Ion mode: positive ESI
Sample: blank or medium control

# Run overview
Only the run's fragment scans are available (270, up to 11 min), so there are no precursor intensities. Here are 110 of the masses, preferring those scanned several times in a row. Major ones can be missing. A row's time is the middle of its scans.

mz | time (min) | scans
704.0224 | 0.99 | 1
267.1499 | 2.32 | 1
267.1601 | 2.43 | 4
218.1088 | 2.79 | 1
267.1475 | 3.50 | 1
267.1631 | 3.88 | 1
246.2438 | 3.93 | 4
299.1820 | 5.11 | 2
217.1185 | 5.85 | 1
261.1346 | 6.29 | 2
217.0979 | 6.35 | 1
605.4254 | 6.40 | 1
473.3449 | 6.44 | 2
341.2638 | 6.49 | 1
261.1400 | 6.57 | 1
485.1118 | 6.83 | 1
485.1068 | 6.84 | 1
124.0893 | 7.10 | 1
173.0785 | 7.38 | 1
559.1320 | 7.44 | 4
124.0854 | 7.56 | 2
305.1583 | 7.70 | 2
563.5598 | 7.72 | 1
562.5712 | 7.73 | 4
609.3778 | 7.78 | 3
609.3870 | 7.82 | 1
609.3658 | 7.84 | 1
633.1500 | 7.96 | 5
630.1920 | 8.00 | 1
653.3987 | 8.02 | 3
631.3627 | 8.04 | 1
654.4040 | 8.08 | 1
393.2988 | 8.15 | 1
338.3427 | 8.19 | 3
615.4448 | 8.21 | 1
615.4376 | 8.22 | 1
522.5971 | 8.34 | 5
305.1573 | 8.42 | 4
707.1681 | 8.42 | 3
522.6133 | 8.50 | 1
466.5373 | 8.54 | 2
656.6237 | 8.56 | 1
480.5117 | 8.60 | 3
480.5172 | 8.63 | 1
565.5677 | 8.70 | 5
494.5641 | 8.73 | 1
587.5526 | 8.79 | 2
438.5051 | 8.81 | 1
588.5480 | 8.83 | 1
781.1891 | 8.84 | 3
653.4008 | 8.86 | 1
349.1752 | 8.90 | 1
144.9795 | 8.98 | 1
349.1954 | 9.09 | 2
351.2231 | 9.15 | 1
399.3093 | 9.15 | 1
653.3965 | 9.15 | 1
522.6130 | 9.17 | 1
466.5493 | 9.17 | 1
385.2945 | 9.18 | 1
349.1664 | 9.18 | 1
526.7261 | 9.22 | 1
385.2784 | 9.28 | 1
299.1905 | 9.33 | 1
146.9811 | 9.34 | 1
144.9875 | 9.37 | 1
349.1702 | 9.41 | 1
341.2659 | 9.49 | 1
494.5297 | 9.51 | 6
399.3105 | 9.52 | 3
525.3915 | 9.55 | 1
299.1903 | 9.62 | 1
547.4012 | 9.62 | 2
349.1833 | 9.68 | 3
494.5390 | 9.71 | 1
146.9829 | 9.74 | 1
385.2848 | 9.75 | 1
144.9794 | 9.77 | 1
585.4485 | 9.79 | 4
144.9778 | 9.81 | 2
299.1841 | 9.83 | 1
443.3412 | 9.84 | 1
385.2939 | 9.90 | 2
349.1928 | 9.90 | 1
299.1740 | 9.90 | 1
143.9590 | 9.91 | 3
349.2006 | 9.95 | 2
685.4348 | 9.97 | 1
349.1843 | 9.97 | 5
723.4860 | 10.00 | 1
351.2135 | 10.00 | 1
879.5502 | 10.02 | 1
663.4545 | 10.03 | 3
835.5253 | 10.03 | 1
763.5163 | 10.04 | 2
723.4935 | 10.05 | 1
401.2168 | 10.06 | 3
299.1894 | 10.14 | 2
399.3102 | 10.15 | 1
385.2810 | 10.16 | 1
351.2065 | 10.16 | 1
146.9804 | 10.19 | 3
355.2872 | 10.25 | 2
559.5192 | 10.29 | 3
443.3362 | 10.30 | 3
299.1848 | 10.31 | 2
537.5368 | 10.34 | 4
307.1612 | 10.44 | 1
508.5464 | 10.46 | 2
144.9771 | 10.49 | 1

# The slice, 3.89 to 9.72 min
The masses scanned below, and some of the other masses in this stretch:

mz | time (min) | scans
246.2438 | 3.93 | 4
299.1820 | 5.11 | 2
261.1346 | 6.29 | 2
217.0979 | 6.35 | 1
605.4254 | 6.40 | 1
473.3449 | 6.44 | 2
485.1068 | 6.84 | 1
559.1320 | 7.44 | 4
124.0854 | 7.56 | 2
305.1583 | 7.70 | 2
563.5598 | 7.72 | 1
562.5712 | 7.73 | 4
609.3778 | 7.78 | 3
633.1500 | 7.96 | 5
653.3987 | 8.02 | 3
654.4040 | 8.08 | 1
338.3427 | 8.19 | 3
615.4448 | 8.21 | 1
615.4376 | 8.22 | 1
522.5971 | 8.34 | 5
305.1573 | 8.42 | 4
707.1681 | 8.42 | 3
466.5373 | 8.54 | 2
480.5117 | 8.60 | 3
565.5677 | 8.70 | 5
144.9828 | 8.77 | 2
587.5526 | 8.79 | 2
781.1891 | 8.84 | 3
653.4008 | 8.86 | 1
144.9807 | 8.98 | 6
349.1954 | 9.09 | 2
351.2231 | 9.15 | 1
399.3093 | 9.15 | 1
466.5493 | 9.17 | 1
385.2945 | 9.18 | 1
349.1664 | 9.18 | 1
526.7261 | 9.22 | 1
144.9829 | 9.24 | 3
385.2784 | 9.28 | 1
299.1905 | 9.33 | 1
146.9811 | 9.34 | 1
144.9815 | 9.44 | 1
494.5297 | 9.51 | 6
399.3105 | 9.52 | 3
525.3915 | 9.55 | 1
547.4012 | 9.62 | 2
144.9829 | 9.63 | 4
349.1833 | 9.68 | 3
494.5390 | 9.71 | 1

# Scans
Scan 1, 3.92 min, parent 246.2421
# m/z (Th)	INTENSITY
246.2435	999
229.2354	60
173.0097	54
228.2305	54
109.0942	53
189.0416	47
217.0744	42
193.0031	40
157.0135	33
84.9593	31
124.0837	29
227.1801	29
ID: Ion formula probably C14H32NO2+.

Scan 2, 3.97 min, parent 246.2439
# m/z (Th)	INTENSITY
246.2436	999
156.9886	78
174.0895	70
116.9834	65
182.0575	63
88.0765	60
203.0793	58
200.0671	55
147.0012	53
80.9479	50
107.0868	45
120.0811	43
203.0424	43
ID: Ion formula probably C14H32NO2+. A better scan would help confirm this.

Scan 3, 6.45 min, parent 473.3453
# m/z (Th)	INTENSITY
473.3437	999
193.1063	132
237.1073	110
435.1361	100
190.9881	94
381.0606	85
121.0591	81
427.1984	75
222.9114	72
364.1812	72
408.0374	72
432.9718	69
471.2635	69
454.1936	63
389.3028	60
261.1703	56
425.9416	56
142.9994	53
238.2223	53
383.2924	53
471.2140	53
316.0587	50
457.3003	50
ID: Ion formula probably C24H50NaO7+. A better scan would help confirm this.

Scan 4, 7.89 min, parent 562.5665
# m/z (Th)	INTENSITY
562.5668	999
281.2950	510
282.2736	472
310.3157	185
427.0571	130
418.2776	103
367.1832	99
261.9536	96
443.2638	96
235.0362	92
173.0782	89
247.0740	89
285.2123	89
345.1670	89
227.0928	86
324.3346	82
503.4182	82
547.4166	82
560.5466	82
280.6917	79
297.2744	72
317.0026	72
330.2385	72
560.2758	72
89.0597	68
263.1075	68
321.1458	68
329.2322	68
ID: Ion formula probably C36H72N3O+.

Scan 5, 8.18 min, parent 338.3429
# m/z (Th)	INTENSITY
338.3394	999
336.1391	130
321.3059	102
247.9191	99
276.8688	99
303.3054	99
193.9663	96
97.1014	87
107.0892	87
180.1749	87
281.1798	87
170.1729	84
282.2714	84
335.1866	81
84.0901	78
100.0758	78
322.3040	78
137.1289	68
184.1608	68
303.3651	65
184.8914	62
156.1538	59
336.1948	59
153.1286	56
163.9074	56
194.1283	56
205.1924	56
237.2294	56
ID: Composition C22H44NO+; not identified further. A better scan would help confirm this.

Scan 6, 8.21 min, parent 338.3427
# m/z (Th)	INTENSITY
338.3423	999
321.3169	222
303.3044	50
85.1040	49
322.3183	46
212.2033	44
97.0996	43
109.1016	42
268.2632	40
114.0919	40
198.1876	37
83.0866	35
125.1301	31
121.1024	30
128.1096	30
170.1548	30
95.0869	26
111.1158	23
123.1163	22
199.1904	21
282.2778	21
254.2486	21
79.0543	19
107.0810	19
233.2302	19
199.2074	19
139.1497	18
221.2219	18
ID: Ion formula probably C22H44NO+.

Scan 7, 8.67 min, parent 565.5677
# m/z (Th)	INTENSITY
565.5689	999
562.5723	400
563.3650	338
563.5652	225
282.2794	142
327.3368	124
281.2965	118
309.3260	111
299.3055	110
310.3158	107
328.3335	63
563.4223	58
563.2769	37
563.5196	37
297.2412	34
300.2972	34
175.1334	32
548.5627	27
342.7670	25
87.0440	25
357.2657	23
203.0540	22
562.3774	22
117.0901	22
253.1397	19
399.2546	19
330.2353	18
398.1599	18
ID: Ion formula probably C36H73N2O2+. A better scan would help confirm this.

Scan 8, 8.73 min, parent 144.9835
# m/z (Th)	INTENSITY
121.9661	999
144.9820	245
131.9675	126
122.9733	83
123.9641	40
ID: Ion formula probably C5H2N2NaS+. A better scan would help confirm this. Much of the strong signal is not assigned to this ion.

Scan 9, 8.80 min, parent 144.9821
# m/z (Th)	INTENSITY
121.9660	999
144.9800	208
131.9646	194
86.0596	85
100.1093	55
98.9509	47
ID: Likely inorganic or metal-containing ion. Estimated probability 0.65.

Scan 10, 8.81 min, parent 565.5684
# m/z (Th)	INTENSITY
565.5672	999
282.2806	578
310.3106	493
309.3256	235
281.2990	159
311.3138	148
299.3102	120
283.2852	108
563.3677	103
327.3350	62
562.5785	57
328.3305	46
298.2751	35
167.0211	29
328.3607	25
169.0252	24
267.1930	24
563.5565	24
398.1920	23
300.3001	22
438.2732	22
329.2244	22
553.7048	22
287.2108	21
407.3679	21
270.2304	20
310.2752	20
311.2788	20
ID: Composition C36H73N2O2+; not identified further. A better scan would help confirm this.

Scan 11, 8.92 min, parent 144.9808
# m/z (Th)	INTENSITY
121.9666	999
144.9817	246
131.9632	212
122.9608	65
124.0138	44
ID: Likely inorganic or metal-containing ion. Estimated probability 0.65.

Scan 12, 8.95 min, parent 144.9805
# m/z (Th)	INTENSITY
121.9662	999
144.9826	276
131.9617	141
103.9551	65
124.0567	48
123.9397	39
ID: Likely inorganic or metal-containing ion. Estimated probability 0.80.

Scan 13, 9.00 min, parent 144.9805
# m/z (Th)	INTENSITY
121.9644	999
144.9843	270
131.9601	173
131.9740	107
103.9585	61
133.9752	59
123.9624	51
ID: Likely inorganic or metal-containing ion. Estimated probability 0.80.

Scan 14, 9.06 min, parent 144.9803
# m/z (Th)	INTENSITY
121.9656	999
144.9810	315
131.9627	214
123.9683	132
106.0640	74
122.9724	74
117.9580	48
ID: Likely inorganic or metal-containing ion. Estimated probability 0.80.

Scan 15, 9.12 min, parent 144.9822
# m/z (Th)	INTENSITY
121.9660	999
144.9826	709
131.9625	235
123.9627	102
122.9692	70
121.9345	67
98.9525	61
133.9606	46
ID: Likely inorganic or metal-containing ion. Estimated probability 0.80.

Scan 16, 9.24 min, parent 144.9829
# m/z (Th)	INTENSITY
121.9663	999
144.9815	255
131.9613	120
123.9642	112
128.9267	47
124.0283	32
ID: Likely inorganic or metal-containing ion. Estimated probability 0.80.

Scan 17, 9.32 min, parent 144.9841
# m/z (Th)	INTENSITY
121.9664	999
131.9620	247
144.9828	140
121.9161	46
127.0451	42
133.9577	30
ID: Likely inorganic or metal-containing ion. A better scan would help confirm this. Estimated probability 0.78.

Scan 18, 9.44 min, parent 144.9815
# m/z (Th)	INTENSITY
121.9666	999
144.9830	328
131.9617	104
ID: Likely inorganic or metal-containing ion. Estimated probability 0.80.

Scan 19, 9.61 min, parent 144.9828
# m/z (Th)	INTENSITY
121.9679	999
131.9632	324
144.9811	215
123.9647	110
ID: Likely inorganic or metal-containing ion. Estimated probability 0.80.

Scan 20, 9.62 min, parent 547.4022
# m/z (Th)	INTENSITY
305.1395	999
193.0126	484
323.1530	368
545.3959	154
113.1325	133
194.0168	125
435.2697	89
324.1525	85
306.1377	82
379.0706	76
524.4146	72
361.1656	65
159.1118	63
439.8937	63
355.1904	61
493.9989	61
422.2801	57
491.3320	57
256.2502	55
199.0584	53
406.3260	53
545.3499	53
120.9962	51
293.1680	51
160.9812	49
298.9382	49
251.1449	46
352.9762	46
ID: Composition C33H55O6+; not identified further. A better scan would help confirm this.

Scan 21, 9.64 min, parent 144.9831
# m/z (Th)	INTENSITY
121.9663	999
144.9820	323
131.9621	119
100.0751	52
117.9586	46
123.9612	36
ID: Likely inorganic or metal-containing ion. Estimated probability 0.80.

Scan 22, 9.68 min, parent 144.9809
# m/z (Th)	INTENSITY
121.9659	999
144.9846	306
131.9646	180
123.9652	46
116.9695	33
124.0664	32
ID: Likely inorganic or metal-containing ion. Estimated probability 0.80.

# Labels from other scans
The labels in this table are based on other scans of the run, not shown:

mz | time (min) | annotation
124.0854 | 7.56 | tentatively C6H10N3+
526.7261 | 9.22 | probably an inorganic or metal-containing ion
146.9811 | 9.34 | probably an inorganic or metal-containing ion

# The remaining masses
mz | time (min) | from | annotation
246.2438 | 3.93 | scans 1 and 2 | tentatively C14H32NO2+
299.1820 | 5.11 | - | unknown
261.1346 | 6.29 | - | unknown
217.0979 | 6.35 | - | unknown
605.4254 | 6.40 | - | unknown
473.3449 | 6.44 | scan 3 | tentatively C24H50NaO7+
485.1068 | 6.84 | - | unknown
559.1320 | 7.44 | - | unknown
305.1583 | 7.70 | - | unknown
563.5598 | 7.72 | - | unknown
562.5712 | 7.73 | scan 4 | tentatively C36H72N3O+
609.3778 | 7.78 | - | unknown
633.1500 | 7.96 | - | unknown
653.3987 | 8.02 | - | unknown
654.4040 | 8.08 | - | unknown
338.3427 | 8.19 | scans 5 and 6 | probably C22H44NO+
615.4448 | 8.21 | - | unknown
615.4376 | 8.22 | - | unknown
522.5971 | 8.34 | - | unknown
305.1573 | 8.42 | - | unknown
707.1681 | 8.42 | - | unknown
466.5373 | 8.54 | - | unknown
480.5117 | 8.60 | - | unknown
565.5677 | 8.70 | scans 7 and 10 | tentatively C36H73N2O2+
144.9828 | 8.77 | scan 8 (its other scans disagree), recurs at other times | tentatively C5H2N2NaS+ (the spectrum may be mixed) (perhaps background, or a peak's tail)
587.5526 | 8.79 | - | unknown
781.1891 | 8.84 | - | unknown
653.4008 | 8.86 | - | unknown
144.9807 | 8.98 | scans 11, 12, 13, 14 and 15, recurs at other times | probably an inorganic or metal-containing ion (perhaps background, or a peak's tail)
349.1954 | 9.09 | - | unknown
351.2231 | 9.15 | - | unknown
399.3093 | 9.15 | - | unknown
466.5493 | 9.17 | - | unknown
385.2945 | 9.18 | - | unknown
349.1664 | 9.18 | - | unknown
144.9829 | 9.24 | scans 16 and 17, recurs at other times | probably an inorganic or metal-containing ion (perhaps background, or a peak's tail)
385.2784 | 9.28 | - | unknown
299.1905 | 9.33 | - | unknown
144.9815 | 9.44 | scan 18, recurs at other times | probably an inorganic or metal-containing ion (perhaps background, or a peak's tail)
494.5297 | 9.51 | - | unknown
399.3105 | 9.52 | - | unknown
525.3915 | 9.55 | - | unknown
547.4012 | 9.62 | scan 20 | probably C33H55O6+
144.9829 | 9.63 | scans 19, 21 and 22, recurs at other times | probably an inorganic or metal-containing ion (perhaps background, or a peak's tail)
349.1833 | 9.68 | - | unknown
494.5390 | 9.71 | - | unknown